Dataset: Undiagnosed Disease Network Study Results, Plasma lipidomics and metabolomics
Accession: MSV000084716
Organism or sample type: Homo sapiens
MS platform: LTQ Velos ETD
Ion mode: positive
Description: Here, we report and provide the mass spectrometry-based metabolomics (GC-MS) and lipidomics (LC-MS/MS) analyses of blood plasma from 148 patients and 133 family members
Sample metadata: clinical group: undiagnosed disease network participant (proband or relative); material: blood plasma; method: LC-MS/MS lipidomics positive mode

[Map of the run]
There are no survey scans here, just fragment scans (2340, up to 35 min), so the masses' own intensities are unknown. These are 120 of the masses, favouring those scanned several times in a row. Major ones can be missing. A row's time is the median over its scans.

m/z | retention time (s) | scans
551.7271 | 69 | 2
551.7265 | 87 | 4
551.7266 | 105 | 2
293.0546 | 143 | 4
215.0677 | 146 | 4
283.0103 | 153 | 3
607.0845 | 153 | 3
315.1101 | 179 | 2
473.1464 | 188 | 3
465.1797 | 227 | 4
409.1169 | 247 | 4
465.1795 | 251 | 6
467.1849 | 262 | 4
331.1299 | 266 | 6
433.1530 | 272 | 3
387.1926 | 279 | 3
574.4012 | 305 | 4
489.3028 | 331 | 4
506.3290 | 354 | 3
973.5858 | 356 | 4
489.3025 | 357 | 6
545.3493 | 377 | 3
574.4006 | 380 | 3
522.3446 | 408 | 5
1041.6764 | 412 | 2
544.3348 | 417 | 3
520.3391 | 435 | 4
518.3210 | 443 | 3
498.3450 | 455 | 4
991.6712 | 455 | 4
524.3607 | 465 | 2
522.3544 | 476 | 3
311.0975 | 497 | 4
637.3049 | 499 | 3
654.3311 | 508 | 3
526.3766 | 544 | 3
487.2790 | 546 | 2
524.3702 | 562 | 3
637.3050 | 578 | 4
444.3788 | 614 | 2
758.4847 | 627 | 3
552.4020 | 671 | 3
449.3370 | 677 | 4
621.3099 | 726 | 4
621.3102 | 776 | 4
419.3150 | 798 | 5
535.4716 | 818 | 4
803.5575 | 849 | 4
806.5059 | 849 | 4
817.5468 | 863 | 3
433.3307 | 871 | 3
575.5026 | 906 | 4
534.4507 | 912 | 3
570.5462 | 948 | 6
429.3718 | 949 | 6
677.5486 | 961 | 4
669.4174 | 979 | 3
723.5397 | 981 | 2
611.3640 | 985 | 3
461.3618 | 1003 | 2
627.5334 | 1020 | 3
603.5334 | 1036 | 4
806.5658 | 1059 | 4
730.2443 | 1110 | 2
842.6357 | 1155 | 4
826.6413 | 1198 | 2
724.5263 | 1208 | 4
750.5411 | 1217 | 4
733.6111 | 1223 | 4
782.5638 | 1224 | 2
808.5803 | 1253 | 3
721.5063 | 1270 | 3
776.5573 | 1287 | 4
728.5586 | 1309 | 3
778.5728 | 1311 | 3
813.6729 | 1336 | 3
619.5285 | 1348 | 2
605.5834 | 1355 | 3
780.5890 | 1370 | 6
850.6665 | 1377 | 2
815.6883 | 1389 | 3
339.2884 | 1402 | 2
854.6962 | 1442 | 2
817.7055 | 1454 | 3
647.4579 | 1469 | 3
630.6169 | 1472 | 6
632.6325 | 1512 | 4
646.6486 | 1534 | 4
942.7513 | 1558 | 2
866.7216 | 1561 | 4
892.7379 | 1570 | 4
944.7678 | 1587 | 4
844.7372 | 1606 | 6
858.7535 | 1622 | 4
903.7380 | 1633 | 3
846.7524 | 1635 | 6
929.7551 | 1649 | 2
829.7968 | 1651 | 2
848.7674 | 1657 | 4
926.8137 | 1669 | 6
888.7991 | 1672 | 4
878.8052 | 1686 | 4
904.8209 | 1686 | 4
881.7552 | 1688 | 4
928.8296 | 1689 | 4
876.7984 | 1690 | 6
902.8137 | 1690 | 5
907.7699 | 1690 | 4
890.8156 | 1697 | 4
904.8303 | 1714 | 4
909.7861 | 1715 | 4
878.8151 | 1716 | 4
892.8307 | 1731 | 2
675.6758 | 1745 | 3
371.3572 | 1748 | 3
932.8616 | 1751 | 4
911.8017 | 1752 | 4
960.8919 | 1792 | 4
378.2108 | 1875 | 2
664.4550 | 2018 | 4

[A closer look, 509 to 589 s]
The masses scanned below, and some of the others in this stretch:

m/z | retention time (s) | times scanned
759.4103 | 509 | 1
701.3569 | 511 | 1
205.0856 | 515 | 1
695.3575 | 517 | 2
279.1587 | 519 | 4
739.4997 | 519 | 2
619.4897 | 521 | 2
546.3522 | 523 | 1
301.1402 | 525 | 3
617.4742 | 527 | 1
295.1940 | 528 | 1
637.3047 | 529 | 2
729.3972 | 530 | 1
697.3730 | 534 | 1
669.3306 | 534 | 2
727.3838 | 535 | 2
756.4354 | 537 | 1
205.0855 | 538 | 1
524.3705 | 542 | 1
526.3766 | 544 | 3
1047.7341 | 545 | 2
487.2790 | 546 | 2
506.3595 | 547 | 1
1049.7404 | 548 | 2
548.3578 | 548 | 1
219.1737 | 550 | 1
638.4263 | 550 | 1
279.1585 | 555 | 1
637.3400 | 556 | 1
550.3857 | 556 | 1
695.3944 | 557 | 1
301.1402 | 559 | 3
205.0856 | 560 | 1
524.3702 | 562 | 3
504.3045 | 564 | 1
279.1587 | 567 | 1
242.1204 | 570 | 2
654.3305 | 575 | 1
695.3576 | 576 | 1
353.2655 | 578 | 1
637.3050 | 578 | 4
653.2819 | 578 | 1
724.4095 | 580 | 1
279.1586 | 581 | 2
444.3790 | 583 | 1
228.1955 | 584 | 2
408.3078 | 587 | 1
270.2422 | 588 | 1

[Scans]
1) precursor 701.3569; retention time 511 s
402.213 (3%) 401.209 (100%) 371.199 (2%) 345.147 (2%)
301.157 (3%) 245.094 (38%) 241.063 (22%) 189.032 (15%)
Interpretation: Assigned ions: 401.209 C20H34O6P+, 245.094 C11H18O4P+, 241.063 C11H14O4P+, 189.032 C7H10O4P+. Best ion formula, uncertain: C35H59O10P2+. Confidence 0.75.

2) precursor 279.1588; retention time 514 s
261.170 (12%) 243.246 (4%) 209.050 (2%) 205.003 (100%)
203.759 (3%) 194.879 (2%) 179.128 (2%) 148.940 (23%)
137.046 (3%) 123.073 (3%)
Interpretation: The ion is C16H23O4+. This scan alone may not settle the call. Much of the strong signal is not assigned to this ion.

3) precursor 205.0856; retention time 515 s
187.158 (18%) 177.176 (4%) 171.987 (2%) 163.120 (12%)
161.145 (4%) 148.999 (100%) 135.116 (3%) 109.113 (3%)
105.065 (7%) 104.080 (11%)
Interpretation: Best ion formula, uncertain: C12H13O3+. This scan alone may not settle the call. Much of the strong signal is not assigned to this ion.

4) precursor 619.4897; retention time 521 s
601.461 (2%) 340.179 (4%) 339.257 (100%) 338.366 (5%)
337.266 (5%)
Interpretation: Best ion formula, uncertain: C36H68NaO6+. This scan alone may not settle the call.

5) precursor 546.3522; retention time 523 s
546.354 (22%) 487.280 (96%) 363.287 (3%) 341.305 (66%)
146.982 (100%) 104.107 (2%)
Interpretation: Assigned product ions: 487.280 C23H45NaO7P+, 146.982 C2H5NaO4P+. Likely the lipid LPC 18:0 (C26H54NO7P, [M+Na]+). Confidence 0.74.

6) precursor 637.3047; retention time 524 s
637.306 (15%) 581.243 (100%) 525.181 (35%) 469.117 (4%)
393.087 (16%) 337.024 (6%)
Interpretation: Formula candidates: C29H49O15+ 0.87. Top candidate: [M+H]+ of C29H48O15. If C29H49O15+: assigned product ions: 581.243 C25H41O15+, 525.181 C21H33O15+, 469.117 C17H25O15+, 393.087 C11H21O15+. Neutral losses: C4H8 to 581.243.

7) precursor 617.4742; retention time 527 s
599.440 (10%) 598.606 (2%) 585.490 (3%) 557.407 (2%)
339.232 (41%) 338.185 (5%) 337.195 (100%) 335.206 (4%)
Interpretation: Best ion formula, uncertain: C36H66NaO6+. This scan alone may not settle the call.

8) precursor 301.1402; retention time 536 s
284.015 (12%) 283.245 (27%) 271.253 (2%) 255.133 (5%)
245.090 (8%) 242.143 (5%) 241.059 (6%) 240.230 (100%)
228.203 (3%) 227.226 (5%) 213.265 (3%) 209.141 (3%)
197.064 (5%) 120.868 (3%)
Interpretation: Best ion formula, uncertain: C16H22NaO4+. This scan alone may not settle the call.

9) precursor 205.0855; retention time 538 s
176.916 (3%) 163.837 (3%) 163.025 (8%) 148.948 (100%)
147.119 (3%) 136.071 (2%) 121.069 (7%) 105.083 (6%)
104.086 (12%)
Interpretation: Best ion formula, uncertain: C12H13O3+. This scan alone may not settle the call. Much of the strong signal is not assigned to this ion.

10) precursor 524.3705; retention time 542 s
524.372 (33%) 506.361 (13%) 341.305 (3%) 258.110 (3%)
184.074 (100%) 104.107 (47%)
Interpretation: Assigned product ions: 184.074 C5H15NO4P+, 104.107 C5H14NO+. lysophosphatidylcholine; LPC 18:0; C26H54NO7P; [M+H]+. The spectrum gives chain length, not branching or attachment site.

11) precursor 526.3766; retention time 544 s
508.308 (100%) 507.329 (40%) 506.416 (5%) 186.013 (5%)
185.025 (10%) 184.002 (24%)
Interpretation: Best ion formula, uncertain: C26H55NO7P+. The selected precursor is its M+2 isotope peak.

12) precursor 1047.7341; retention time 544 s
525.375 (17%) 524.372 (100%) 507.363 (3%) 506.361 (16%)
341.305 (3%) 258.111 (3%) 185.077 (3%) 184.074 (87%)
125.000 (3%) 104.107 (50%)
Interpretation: Appears at about the same time as scan 10, and together they fit one molecule, C26H54NO7P, as [M+H]+ there and [2M+H]+ here. The ion is then C52H109N2O14P2+.

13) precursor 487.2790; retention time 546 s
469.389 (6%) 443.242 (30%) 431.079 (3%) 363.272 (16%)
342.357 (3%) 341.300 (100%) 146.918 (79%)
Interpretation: Best ion formula, uncertain: C23H45NaO7P+. This scan alone may not settle the call.

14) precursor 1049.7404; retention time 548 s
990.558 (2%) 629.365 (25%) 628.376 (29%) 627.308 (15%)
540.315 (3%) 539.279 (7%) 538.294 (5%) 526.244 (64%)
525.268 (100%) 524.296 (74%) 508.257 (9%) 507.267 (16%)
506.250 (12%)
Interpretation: Best ion formula, uncertain: C52H109N2O14P2+. The selected precursor is its M+2 isotope peak.

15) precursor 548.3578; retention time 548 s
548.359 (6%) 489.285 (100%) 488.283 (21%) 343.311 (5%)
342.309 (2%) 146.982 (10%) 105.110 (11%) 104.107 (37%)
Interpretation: Best ion formula, uncertain: C26H54NNaO7P+. The selected precursor is its M+2 isotope peak.

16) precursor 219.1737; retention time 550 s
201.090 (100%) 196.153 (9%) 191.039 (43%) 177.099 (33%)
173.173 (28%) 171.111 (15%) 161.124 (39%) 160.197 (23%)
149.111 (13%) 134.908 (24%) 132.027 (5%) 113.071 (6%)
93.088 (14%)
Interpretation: The ion is C15H23O+. This scan alone may not settle the call. Much of the strong signal is not assigned to this ion.

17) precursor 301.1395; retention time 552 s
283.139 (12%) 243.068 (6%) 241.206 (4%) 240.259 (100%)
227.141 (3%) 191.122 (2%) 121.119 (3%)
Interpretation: Best ion formula, uncertain: C16H22NaO4+. Another ion of the same compound would help confirm this.

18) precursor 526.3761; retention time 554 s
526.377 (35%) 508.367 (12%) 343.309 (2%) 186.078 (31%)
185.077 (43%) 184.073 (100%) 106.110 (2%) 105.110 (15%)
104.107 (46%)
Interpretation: The ion is C26H55NO7P+. Confidence 0.92. Likely class: Glycerophospholipids. The selected precursor is its M+2 isotope peak.

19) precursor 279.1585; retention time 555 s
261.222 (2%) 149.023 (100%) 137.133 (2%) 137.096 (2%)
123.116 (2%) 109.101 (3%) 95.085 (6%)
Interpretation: Assigned ions: 149.023 C8H5O3+, 95.085 C7H11+. Tentatively Dibutyl phthalate, CCCCOC(=O)c1ccccc1C(=O)OCCCC or a related isomer (C16H22O4, [M+H]+). Confidence 0.52. Likely class: Benzene and substituted derivatives.

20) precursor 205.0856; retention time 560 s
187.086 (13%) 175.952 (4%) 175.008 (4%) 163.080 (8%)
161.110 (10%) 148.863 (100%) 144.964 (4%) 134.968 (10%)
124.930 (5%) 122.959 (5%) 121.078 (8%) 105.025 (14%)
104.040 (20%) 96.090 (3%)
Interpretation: Best ion formula, uncertain: C12H13O3+. This scan alone may not settle the call. Much of the strong signal is not assigned to this ion.

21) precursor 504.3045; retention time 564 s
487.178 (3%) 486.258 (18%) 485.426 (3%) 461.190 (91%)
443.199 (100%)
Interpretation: The ion is C23H48NNaO7P+. This scan alone may not settle the call. Much of the strong signal is not assigned to this ion.

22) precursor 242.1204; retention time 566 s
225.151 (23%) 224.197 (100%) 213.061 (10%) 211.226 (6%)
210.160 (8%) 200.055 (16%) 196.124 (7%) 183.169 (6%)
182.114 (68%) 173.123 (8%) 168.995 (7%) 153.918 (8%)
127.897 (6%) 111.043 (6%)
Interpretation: Best ion formula, uncertain: C12H20NO2S+. This scan alone may not settle the call. Much of the strong signal is not assigned to this ion.

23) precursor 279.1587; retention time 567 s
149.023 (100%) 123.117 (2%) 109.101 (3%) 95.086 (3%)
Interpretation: Tentatively Dibutyl phthalate, CCCCOC(=O)c1ccccc1C(=O)OCCCC or a related isomer (C16H22O4, [M+H]+). Confidence 0.52.

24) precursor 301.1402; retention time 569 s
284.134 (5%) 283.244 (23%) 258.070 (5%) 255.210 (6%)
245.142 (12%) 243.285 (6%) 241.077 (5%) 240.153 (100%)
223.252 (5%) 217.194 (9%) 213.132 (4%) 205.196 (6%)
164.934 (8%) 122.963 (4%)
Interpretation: The ion is C16H22NaO4+. Another ion of the same compound would help confirm this.

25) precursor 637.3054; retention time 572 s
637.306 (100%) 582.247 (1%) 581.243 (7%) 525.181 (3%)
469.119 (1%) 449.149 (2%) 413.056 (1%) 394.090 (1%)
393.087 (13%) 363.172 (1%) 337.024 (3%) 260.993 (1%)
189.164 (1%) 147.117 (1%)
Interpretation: Neutral losses: C4H8 to 581.243. Small ions: 147.117 C11H15+.

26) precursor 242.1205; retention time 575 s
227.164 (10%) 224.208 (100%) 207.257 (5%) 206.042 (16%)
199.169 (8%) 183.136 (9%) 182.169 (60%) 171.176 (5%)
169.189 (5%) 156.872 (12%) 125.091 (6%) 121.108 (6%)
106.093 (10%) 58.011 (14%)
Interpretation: Best ion formula, uncertain: C12H20NO2S+. This scan alone may not settle the call. Much of the strong signal is not assigned to this ion.

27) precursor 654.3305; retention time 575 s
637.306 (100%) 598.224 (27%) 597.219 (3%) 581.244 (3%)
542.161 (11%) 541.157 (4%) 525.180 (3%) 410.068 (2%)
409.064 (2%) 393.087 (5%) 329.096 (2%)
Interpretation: Best ion formula, uncertain: C33H54NO8P2+. The call may need more than this one scan. Confidence 0.68.
Structure candidates for C33H50O8P2 [M+NH4]+, most likely first: CC(C)(C)c1ccc(OP2(=O)OCC3(CO2)COP(=O)(Oc2ccc(C(C)(C)C)cc2C(C)(C)C)OC3)c(C(C)(C)C)c1 0.34 | none of these 0.66

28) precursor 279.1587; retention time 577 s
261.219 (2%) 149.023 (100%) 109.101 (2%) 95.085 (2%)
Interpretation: Tentatively Dibutyl phthalate, CCCCOC(=O)c1ccccc1C(=O)OCCCC or a related isomer (C16H22O4, [M+H]+). Confidence 0.52. Likely class: Benzene and substituted derivatives.

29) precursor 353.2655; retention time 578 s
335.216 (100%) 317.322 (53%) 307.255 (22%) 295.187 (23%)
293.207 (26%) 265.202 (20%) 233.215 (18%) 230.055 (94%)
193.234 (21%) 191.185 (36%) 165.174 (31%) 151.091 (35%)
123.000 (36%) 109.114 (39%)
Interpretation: Unknown.

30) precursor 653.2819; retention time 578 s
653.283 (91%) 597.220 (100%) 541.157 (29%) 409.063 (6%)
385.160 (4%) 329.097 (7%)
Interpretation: Formula candidates: C36H40F3N2O6+ 0.45; C50H37O+ 0.12. Neutral losses: C4H8 to 597.220.

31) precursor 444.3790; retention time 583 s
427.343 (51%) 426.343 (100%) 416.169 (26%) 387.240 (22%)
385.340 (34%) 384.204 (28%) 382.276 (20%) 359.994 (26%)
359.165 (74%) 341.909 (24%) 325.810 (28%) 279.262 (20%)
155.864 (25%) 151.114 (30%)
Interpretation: Likely siloxane background ion. This scan alone may not settle the call. Confidence 0.93.

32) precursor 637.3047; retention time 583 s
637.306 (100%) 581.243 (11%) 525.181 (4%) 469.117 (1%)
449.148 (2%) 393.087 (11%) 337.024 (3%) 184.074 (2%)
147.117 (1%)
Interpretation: Tentatively CC(C)(C)c1ccc(OP2(=O)OCC3(CO2)COP(=O)(Oc2ccc(C(C)(C)C)cc2C(C)(C)C)OC3)c(C(C)(C)C)c1 (C33H50O8P2, [M+H]+). This scan alone may not settle the call. Confidence 0.59.
Structure candidates for C33H50O8P2 [M+H]+, most likely first: CC(C)(C)c1ccc(OP2(=O)OCC3(CO2)COP(=O)(Oc2ccc(C(C)(C)C)cc2C(C)(C)C)OC3)c(C(C)(C)C)c1 0.59 | none of these 0.41

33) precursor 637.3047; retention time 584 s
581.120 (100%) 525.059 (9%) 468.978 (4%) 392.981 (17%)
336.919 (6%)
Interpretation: Best ion formula, uncertain: C33H51O8P2+. This scan alone may not settle the call. Much of the strong signal is not assigned to this ion.

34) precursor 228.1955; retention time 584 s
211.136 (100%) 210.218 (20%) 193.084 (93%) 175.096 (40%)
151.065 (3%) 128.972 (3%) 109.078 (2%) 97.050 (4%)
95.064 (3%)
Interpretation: Best ion formula, uncertain: C13H26NO2+. This scan alone may not settle the call. Much of the strong signal is not assigned to this ion.

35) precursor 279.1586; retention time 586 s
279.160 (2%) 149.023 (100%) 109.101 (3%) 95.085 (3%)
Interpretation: Tentatively Dibutyl phthalate, CCCCOC(=O)c1ccccc1C(=O)OCCCC or a related isomer (C16H22O4, [M+H]+). Confidence 0.52. Likely class: Benzene and substituted derivatives.

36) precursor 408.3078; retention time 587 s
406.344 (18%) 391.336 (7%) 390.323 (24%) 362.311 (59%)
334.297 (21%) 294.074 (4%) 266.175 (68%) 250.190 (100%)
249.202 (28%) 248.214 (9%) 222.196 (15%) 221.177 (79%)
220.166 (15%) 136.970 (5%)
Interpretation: Best ion formula, uncertain: C22H43NNaO4+. Another ion of the same compound would help confirm this.

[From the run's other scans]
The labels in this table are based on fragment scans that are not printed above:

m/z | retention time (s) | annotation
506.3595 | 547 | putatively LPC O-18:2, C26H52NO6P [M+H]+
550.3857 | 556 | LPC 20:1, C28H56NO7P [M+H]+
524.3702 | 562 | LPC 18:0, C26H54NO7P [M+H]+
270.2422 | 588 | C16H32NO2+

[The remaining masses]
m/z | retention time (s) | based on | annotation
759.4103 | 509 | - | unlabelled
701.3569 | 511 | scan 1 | tentatively C35H59O10P2+
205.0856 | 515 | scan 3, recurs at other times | tentatively C12H13O3+ (the spectrum may be mixed) (perhaps background, or a peak's tail)
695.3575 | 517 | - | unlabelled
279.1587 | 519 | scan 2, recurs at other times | probably C16H23O4+ (the spectrum may be mixed) (perhaps background, or a peak's tail)
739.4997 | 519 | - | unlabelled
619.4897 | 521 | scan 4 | tentatively C36H68NaO6+
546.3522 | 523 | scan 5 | likely LPC 18:0, C26H54NO7P [M+Na]+
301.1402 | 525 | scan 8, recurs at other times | tentatively C16H22NaO4+ (perhaps background, or a peak's tail)
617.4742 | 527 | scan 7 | tentatively C36H66NaO6+
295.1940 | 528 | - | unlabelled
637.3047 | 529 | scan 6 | unlabelled
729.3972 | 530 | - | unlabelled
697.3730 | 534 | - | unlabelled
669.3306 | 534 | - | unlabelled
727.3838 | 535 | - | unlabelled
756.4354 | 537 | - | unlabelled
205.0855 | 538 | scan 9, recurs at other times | tentatively C12H13O3+ (the spectrum may be mixed) (perhaps background, or a peak's tail)
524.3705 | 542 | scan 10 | LPC 18:0, C26H54NO7P [M+H]+
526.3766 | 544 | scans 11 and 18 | perhaps an isotope peak of C26H55NO7P+
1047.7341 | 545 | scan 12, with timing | probably [2M+H]+ of the molecule that gives 524.3705 (LPC 18:0)
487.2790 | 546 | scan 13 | tentatively C23H45NaO7P+
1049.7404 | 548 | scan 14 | perhaps an isotope peak of C52H109N2O14P2+
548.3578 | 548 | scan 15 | perhaps an isotope peak of C26H54NNaO7P+
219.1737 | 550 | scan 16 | probably C15H23O+ (the spectrum may be mixed)
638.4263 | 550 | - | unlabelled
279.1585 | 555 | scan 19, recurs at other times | tentatively Dibutyl phthalate or an isomer, C16H22O4 [M+H]+, usually a lab contaminant (perhaps background, or a peak's tail)
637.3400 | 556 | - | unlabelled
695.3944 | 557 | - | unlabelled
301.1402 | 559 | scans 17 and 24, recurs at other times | tentatively C16H22NaO4+ (perhaps background, or a peak's tail)
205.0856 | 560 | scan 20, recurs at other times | tentatively C12H13O3+ (the spectrum may be mixed) (perhaps background, or a peak's tail)
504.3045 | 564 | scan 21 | probably C23H48NNaO7P+ (the spectrum may be mixed)
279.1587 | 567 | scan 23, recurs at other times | tentatively Dibutyl phthalate or an isomer, C16H22O4 [M+H]+, usually a lab contaminant (perhaps background, or a peak's tail)
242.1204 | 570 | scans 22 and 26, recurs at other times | tentatively C12H20NO2S+ (the spectrum may be mixed) (perhaps background, or a peak's tail)
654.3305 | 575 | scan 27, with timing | probably [M+NH4]+ of the molecule that gives 637.3050 (C33H50O8P2), usually a lab contaminant
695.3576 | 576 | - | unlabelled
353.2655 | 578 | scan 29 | unlabelled
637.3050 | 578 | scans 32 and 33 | tentatively CC(C)(C)c1ccc(OP2(=O)OCC3(CO2)COP(=O)(Oc2ccc(C(C)(C)C)cc2C(C)(C)C)OC3)c(C(C)(C)C)c1, C33H50O8P2 [M+H]+, usually a lab contaminant
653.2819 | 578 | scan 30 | unlabelled
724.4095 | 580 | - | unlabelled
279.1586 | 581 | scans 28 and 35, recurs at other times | tentatively Dibutyl phthalate or an isomer, C16H22O4 [M+H]+, usually a lab contaminant (perhaps background, or a peak's tail)
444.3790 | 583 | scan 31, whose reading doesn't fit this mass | unlabelled
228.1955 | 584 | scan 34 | tentatively C13H26NO2+ (the spectrum may be mixed)
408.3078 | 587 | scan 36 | tentatively C22H43NNaO4+

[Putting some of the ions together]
- At 542 s, 2 masses probably come from one molecule, LPC 18:0 (C26H54NO7P): 524.3705 [M+H]+ and 1047.7341 [2M+H]+.
- At 578 s, 2 masses probably come from one molecule, tentatively CC(C)(C)c1ccc(OP2(=O)OCC3(CO2)COP(=O)(Oc2ccc(C(C)(C)C)cc2C(C)(C)C)OC3)c(C(C)(C)C)c1 (C33H50O8P2), usually a lab contaminant: 637.3050 [M+H]+ and 654.3305 [M+NH4]+.